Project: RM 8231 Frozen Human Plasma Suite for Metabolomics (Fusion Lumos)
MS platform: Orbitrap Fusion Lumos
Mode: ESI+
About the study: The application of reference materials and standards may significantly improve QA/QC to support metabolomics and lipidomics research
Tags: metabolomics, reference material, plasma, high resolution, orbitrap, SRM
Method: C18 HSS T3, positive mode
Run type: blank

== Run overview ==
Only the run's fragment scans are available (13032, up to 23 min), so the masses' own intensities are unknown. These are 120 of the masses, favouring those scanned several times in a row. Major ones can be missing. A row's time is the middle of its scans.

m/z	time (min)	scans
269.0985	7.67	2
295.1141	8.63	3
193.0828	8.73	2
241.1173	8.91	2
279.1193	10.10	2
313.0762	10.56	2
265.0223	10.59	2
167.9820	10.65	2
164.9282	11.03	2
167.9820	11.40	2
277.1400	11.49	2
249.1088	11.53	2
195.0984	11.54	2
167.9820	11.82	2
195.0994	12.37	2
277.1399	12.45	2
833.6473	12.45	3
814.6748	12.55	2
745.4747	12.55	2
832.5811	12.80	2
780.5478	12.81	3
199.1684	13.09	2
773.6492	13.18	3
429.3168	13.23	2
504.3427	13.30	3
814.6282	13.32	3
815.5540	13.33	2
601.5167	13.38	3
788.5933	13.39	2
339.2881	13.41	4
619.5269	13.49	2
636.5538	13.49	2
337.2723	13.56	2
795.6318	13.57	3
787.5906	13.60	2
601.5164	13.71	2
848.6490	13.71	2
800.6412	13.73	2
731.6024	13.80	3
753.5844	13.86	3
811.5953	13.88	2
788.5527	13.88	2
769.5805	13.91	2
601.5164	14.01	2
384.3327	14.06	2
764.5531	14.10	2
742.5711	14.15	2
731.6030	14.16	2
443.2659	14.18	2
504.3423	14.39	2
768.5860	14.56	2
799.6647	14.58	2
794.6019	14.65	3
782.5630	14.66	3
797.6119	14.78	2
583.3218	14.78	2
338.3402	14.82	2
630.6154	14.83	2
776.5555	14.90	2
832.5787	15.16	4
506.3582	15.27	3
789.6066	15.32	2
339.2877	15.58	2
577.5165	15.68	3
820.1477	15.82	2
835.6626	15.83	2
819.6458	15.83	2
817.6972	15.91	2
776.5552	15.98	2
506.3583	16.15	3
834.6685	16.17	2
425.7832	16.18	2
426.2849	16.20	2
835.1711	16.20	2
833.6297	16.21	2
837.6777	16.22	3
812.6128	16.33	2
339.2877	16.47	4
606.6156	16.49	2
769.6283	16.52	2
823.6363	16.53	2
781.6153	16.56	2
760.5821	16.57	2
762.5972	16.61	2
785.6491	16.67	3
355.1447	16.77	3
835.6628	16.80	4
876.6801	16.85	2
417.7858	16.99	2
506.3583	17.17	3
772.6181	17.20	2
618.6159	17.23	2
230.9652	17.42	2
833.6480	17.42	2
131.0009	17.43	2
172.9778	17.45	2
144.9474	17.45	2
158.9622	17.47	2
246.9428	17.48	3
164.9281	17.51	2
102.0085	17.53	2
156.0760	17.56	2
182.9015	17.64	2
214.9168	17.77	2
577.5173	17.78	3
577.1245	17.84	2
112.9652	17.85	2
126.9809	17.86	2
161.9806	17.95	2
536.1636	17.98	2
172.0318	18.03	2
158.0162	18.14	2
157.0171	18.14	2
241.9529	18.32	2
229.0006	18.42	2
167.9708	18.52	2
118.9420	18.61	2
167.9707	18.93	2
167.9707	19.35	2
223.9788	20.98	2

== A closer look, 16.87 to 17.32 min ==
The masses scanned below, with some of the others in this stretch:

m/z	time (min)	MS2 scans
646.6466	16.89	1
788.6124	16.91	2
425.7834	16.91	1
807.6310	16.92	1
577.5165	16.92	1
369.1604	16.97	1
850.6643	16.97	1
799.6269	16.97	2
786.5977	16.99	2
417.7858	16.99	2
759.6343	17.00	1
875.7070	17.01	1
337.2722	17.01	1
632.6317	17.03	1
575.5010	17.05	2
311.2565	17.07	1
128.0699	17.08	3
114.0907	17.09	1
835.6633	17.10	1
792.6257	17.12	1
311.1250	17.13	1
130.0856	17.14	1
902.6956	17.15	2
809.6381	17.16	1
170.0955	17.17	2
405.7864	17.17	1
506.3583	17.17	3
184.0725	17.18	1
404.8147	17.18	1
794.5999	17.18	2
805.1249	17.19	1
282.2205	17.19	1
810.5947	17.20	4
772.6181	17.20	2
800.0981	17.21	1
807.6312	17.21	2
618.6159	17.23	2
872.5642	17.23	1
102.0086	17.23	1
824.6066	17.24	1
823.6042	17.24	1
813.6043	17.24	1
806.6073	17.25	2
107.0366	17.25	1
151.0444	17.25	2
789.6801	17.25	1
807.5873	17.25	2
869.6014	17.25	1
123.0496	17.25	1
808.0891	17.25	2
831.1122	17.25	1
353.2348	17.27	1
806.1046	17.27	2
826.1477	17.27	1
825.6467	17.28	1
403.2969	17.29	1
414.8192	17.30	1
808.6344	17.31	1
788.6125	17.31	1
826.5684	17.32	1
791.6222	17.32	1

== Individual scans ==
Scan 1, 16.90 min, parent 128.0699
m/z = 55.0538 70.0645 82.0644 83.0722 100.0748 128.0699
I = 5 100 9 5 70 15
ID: Ion formula C6H10NO2+; adduct and structure open. (p = 0.99).
Candidates for C6H9NO2 [M+H]+, with the chance of each: 21% 5,6,7,7a-tetrahydro-3H-pyrrolo[1,2-c][1,3]oxazol-1-one, O=C1OCN2CCCC12; 79% not listed
Annotated peaks: 128.0699 C6H10NO2+ (precursor); 100.0748 C5H10NO+; 82.0644 C5H8N+; 70.0645 C4H8N+; 55.0538 C4H7+

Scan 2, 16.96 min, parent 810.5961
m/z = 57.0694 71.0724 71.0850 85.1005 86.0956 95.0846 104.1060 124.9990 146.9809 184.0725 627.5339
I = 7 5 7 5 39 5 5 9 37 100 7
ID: C46H85NO8P+; most likely C46H84NO8P as [M+H]+. No structure assigned. (p = 0.90). Likely class: Glycerophospholipids.
Annotated peaks: 184.0725 C5H15NO4P+; 124.9990 C2H6O4P+; 104.1060 C5H14NO+; 95.0846 C7H11+; 86.0956 C5H12N+; 85.1005 C6H13+; 71.0850 C5H11+; 57.0694 C4H9+

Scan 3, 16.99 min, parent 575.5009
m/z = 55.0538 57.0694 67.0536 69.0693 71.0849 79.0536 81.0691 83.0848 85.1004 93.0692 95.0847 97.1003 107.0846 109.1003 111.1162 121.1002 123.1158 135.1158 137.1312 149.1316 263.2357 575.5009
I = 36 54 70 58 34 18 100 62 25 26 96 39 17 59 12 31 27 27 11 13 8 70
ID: C37H67O4+; most likely C37H68O5 as [M+H-H2O]+. No structure assigned. (p = 0.94). Likely class: Glycerolipids.
Annotated peaks: 575.5009 C37H67O4+ (precursor); 263.2357 C18H31O+; 149.1316 C11H17+; 137.1312 C10H17+; 135.1158 C10H15+; 123.1158 C9H15+; 121.1002 C9H13+; 111.1162 C8H15+; 109.1003 C8H13+; 107.0846 C8H11+; 97.1003 C7H13+; 95.0847 C7H11+; 93.0692 C7H9+; 85.1004 C6H13+; 83.0848 C6H11+; 81.0691 C6H9+; 79.0536 C6H7+; 71.0849 C5H11+; 69.0693 C5H9+; 67.0536 C5H7+; 57.0694 C4H9+; 55.0538 C4H7+

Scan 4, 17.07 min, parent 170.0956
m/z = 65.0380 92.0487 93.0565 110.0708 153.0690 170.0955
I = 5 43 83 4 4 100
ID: Ion formula C12H12N+; adduct and structure open. (p = 1.00). Likely class: Benzene and substituted derivatives.
Annotated peaks: 170.0955 C12H12N+ (precursor); 153.0690 C12H9+; 93.0565 C6H7N+•; 92.0487 C6H6N+; 65.0380 C5H5+

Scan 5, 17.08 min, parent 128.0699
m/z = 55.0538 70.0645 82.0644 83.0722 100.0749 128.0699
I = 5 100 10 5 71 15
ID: Ion formula C6H10NO2+; adduct and structure open. (p = 0.99).
Candidates for C6H9NO2 [M+H]+, with the chance of each: 21% 5,6,7,7a-tetrahydro-3H-pyrrolo[1,2-c][1,3]oxazol-1-one, O=C1OCN2CCCC12; 79% not listed
Annotated peaks: 128.0699 C6H10NO2+ (precursor); 100.0749 C5H10NO+; 82.0644 C5H8N+; 70.0645 C4H8N+; 55.0538 C4H7+

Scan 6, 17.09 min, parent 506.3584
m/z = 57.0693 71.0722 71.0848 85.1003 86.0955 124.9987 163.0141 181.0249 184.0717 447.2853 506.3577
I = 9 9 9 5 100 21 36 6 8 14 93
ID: Ion formula C26H53NO6P+; adduct and structure open. (p = 1.00). Likely class: Glycerophospholipids.
Annotated peaks: 506.3577 C26H53NO6P+ (precursor); 447.2853 C23H44O6P+; 184.0717 C5H15NO4P+; 181.0249 C5H10O5P+; 163.0141 C5H8O4P+; 124.9987 C2H6O4P+; 86.0955 C5H12N+; 85.1003 C6H13+; 71.0848 C5H11+; 57.0693 C4H9+

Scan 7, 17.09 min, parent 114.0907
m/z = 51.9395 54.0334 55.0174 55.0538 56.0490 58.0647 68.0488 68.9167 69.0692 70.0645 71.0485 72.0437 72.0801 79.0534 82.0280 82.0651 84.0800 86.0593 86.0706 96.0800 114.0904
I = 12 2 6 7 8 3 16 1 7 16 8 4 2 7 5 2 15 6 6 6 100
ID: Ion formula C6H12NO+; adduct and structure open. (p = 1.00).
Annotated peaks: 114.0904 C6H12NO+ (precursor); 96.0800 C6H10N+; 86.0593 C4H8NO+; 84.0800 C5H10N+; 82.0651 C5H8N+; 79.0534 C6H7+; 72.0801 C4H10N+; 72.0437 C3H6NO+; 71.0485 C4H7O+; 70.0645 C4H8N+; 69.0692 C5H9+; 68.0488 C4H6N+; 58.0647 C3H8N+; 56.0490 C3H6N+; 55.0538 C4H7+; 55.0174 C3H3O+; 54.0334 C3H4N+

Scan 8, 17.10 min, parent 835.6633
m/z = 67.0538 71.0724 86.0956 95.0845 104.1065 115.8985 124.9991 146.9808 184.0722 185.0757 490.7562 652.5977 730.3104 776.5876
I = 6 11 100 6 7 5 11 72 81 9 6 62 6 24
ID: C47H93N2NaO6P+; most likely C47H93N2O6P as [M+Na]+. No structure assigned. (p = 0.90). Likely class: Sphingolipids.
Annotated peaks: 776.5876 C44H84NNaO6P+; 146.9808 C2H5NaO4P+; 104.1065 C5H14NO+; 95.0845 C7H11+; 86.0956 C5H12N+; 67.0538 C5H7+

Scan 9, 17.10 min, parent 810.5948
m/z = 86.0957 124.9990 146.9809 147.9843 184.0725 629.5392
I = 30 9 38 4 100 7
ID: C46H85NO8P+; most likely C46H84NO8P as [M+H]+. No structure assigned. (p = 0.91). Likely class: Glycerophospholipids.
Annotated peaks: 184.0725 C5H15NO4P+; 124.9990 C2H6O4P+; 86.0957 C5H12N+

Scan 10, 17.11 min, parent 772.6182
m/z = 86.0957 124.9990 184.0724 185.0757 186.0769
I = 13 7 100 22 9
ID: Lipid: PC O-36:2 (C44H86NO7P, [M+H]+).
Annotated peaks: 184.0724 C5H15NO4P+; 124.9990 C2H6O4P+; 86.0957 C5H12N+

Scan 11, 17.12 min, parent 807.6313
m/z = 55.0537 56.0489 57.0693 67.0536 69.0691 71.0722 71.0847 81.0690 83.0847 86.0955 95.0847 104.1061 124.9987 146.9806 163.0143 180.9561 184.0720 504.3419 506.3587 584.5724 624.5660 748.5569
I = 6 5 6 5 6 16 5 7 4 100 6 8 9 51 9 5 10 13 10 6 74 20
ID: C45H89N2NaO6P+; most likely C45H89N2O6P as [M+Na]+. No structure assigned. (p = 0.94).
Annotated peaks: 748.5569 C42H80NNaO6P+; 584.5724 C40H74NO+; 506.3587 C26H53NO6P+; 504.3419 C26H51NO6P+; 146.9806 C2H5NaO4P+; 104.1061 C5H14NO+; 95.0847 C7H11+; 86.0955 C5H12N+; 83.0847 C6H11+; 81.0690 C6H9+; 71.0847 C5H11+; 69.0691 C5H9+; 67.0536 C5H7+; 57.0693 C4H9+; 56.0489 C3H6N+; 55.0537 C4H7+

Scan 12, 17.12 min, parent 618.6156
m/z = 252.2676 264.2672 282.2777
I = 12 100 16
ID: Cer 18:1;O2/23:0, C41H81NO3, [M+H-H2O]+; ceramide by its class-specific fragments.
Annotated peaks: 282.2777 C18H36NO+; 264.2672 C18H34N+; 252.2676 C17H34N+

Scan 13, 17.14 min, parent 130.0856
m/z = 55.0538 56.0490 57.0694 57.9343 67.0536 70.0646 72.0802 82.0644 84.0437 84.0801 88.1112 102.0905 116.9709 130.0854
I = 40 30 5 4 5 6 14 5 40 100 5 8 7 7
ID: Ion formula C6H12NO2+; adduct and structure open. (p = 1.00).
Annotated peaks: 130.0854 C6H12NO2+ (precursor); 102.0905 C5H12NO+; 84.0801 C5H10N+; 84.0437 C4H6NO+; 82.0644 C5H8N+; 72.0802 C4H10N+; 70.0646 C4H8N+; 67.0536 C5H7+; 57.0694 C4H9+; 56.0490 C3H6N+; 55.0538 C4H7+

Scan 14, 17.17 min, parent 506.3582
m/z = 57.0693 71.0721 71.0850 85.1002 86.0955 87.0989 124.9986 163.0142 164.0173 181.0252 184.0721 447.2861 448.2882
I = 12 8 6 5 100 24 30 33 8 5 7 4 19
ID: Ion formula C26H53NO6P+; adduct and structure open. (p = 0.97). Likely class: Glycerophospholipids.
Annotated peaks: 184.0721 C5H15NO4P+; 181.0252 C5H10O5P+; 163.0142 C5H8O4P+; 124.9986 C2H6O4P+; 86.0955 C5H12N+; 85.1002 C6H13+; 71.0850 C5H11+; 57.0693 C4H9+

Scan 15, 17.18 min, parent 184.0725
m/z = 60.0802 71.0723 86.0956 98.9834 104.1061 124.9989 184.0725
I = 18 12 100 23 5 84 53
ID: Ion formula C5H15NO4P+; adduct and structure open. (p = 1.00).
Annotated peaks: 184.0725 C5H15NO4P+ (precursor); 124.9989 C2H6O4P+; 104.1061 C5H14NO+; 98.9834 H4O4P+; 86.0956 C5H12N+; 60.0802 C3H10N+

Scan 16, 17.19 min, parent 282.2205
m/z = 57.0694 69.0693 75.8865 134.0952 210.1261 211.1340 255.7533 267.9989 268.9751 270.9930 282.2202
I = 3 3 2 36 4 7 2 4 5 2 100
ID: Ion formula C20H28N+; adduct and structure open. (p = 0.98).
Candidates for C20H27N [M+H]+, with the chance of each: 11% N-phenyl-4-(2,4,4-trimethylpentan-2-yl)aniline, CC(C)(C)CC(C)(C)c1ccc(Nc2ccccc2)cc1; 4% DBDPA, CC(C)(C)c1ccc(Nc2ccc(C(C)(C)C)cc2)cc1; 85% not listed
Annotated peaks: 282.2202 C20H28N+ (precursor); 211.1340 C15H17N+•; 210.1261 C15H16N+; 134.0952 C9H12N+; 69.0693 C5H9+; 57.0694 C4H9+

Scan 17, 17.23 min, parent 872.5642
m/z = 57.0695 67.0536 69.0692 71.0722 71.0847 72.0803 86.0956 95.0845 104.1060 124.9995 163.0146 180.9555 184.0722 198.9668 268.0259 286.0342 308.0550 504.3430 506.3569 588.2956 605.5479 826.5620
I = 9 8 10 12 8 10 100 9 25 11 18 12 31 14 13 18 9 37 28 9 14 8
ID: Fragments with one fitting formula: 104.1060 C5H14NO+, 95.0845 C7H11+, 86.0956 C5H12N+, 72.0803 C4H10N+, 71.0847 C5H11+, 69.0692 C5H9+, 67.0536 C5H7+, 57.0695 C4H9+.

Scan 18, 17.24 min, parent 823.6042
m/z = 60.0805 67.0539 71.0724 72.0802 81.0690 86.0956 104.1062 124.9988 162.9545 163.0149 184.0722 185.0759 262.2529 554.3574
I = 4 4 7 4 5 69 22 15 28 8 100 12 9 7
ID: Comes out with scan 11, and the two masses fit one molecule, C45H89N2O6P, as [M+Na]+ there and [M+K]+ here. Likely the lipid SM 40:2;O2 (C45H89N2O6P, [M+K]+). This ion alone may not settle the call. (p = 0.71).
Annotated peaks: 162.9545 C2H5KO4P+; 104.1062 C5H14NO+; 86.0956 C5H12N+; 81.0690 C6H9+; 72.0802 C4H10N+; 67.0539 C5H7+; 60.0805 C3H10N+

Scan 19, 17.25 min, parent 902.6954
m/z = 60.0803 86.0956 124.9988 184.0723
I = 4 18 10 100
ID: C54H97NO7P+; most likely C54H96NO7P as [M+H]+. No structure assigned. (p = 0.84).
Annotated peaks: 184.0723 C5H15NO4P+; 124.9988 C2H6O4P+; 86.0956 C5H12N+; 60.0803 C3H10N+

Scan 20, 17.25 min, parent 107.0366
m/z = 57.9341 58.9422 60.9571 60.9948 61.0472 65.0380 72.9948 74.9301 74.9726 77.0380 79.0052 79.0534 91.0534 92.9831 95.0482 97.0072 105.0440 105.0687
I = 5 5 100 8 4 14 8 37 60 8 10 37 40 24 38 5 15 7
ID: Fragments with one fitting formula: 77.0380 C6H5+, 65.0380 C5H5+.

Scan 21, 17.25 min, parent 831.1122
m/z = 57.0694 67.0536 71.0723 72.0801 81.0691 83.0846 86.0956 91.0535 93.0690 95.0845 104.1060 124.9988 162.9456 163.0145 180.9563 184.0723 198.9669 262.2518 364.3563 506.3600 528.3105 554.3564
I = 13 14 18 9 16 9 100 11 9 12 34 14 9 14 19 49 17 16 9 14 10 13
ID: Fragments with one fitting formula: 104.1060 C5H14NO+, 95.0845 C7H11+, 93.0690 C7H9+, 91.0535 C7H7+, 86.0956 C5H12N+, 83.0846 C6H11+, 81.0691 C6H9+, 72.0801 C4H10N+, 67.0536 C5H7+, 57.0694 C4H9+.

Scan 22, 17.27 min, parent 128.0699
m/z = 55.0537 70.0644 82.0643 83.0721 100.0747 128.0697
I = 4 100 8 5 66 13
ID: Ion formula C6H10NO2+; adduct and structure open. (p = 0.99).
Candidates for C6H9NO2 [M+H]+, with the chance of each: 21% 5,6,7,7a-tetrahydro-3H-pyrrolo[1,2-c][1,3]oxazol-1-one, O=C1OCN2CCCC12; 79% not listed
Annotated peaks: 128.0697 C6H10NO2+ (precursor); 100.0747 C5H10NO+; 82.0643 C5H8N+; 70.0644 C4H8N+; 55.0537 C4H7+

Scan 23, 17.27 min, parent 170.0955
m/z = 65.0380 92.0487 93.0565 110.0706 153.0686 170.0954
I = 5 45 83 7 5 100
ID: Ion formula C12H12N+; adduct and structure open. (p = 1.00). Likely class: Benzene and substituted derivatives.
Annotated peaks: 170.0954 C12H12N+ (precursor); 153.0686 C12H9+; 93.0565 C6H7N+•; 92.0487 C6H6N+; 65.0380 C5H5+

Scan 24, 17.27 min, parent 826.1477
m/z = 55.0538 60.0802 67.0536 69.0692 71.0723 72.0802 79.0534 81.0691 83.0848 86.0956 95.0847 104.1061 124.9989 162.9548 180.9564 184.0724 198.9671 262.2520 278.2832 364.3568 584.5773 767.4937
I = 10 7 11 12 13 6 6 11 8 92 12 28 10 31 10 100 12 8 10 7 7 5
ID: Fragments with one fitting formula: 104.1061 C5H14NO+, 95.0847 C7H11+, 86.0956 C5H12N+, 83.0848 C6H11+, 81.0691 C6H9+, 79.0534 C6H7+, 72.0802 C4H10N+, 69.0692 C5H9+, 67.0536 C5H7+, 60.0802 C3H10N+, 55.0538 C4H7+.

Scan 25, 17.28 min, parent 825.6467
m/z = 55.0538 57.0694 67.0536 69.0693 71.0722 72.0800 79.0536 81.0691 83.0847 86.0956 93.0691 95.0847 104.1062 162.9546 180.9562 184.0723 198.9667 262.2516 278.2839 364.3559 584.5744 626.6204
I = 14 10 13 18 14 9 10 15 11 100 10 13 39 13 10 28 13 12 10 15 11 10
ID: Fragments with one fitting formula: 104.1062 C5H14NO+, 95.0847 C7H11+, 93.0691 C7H9+, 86.0956 C5H12N+, 83.0847 C6H11+, 81.0691 C6H9+, 79.0536 C6H7+, 72.0800 C4H10N+, 69.0693 C5H9+, 67.0536 C5H7+, 57.0694 C4H9+, 55.0538 C4H7+.

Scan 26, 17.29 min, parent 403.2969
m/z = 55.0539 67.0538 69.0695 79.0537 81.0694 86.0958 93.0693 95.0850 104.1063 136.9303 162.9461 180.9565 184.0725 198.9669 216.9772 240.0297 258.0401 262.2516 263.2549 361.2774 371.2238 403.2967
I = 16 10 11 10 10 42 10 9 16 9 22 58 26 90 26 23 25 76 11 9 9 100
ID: Fragments with one fitting formula: 104.1063 C5H14NO+, 95.0850 C7H11+, 93.0693 C7H9+, 86.0958 C5H12N+, 81.0694 C6H9+, 79.0537 C6H7+, 69.0695 C5H9+, 67.0538 C5H7+, 55.0539 C4H7+.

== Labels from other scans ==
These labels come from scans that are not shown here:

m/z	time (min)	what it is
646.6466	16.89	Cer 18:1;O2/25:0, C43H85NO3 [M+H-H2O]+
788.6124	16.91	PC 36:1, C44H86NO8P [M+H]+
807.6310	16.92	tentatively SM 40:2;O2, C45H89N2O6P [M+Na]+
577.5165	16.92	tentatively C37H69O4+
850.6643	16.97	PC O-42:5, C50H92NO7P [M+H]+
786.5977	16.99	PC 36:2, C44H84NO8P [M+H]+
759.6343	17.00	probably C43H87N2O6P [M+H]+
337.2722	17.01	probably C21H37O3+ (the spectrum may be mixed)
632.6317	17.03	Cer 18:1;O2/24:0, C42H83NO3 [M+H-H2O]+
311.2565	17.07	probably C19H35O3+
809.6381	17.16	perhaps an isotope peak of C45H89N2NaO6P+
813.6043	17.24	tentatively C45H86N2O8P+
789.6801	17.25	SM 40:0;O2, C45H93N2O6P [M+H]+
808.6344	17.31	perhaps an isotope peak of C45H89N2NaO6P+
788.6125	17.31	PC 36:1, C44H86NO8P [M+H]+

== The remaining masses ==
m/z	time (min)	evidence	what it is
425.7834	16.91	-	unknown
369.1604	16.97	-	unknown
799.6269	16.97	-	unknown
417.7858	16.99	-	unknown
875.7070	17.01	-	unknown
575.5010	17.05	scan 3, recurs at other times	probably C37H68O5 [M+H-H2O]+ (perhaps background, or a peak's tail)
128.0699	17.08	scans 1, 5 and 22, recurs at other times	C6H10NO2+ (perhaps background, or a peak's tail)
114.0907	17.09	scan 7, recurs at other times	C6H12NO+ (perhaps background, or a peak's tail)
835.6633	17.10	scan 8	probably C47H93N2O6P [M+Na]+
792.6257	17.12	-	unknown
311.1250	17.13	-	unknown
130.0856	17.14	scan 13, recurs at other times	C6H12NO2+ (perhaps background, or a peak's tail)
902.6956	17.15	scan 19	probably C54H96NO7P [M+H]+
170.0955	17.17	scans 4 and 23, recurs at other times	C12H12N+ (perhaps background, or a peak's tail)
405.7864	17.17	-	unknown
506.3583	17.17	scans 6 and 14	C26H53NO6P+
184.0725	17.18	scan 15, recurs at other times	C5H15NO4P+ (perhaps background, or a peak's tail)
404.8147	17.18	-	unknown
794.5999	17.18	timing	probably [M+Na]+ of the molecule that gives 772.6181 (PC O-36:2)
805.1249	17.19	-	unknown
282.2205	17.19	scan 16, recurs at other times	C20H28N+ (perhaps background, or a peak's tail)
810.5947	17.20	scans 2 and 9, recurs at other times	probably C46H84NO8P [M+H]+ (perhaps background, or a peak's tail)
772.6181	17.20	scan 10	PC O-36:2, C44H86NO7P [M+H]+
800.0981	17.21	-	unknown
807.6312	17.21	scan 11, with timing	probably [M+Na]+ of the molecule that gives 823.6042 (likely SM 40:2;O2)
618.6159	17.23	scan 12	Cer 18:1;O2/23:0, C41H81NO3 [M+H-H2O]+
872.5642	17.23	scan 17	unknown
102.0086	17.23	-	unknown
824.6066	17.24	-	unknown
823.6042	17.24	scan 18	likely SM 40:2;O2, C45H89N2O6P [M+K]+
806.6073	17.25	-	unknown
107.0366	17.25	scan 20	unknown
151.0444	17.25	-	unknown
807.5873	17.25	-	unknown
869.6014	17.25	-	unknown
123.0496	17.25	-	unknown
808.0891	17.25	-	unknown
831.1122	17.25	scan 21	unknown
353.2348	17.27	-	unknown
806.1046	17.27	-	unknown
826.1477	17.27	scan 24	unknown
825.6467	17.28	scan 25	unknown
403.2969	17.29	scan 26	unknown
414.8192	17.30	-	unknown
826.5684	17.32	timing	probably [M+K]+ of the molecule that gives 788.6125 (PC 36:1)
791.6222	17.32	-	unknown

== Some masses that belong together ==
- At 17.20 min, 2 masses probably come from one molecule, PC O-36:2 (C44H86NO7P): 772.6181 [M+H]+ and 794.5999 [M+Na]+.
- At 17.24 min, 2 masses probably come from one molecule, likely SM 40:2;O2 (C45H89N2O6P): 823.6042 [M+K]+ and 807.6312 [M+Na]+.
- At 17.31 min, 2 masses probably come from one molecule, PC 36:1 (C44H86NO8P): 788.6125 [M+H]+ and 826.5684 [M+K]+.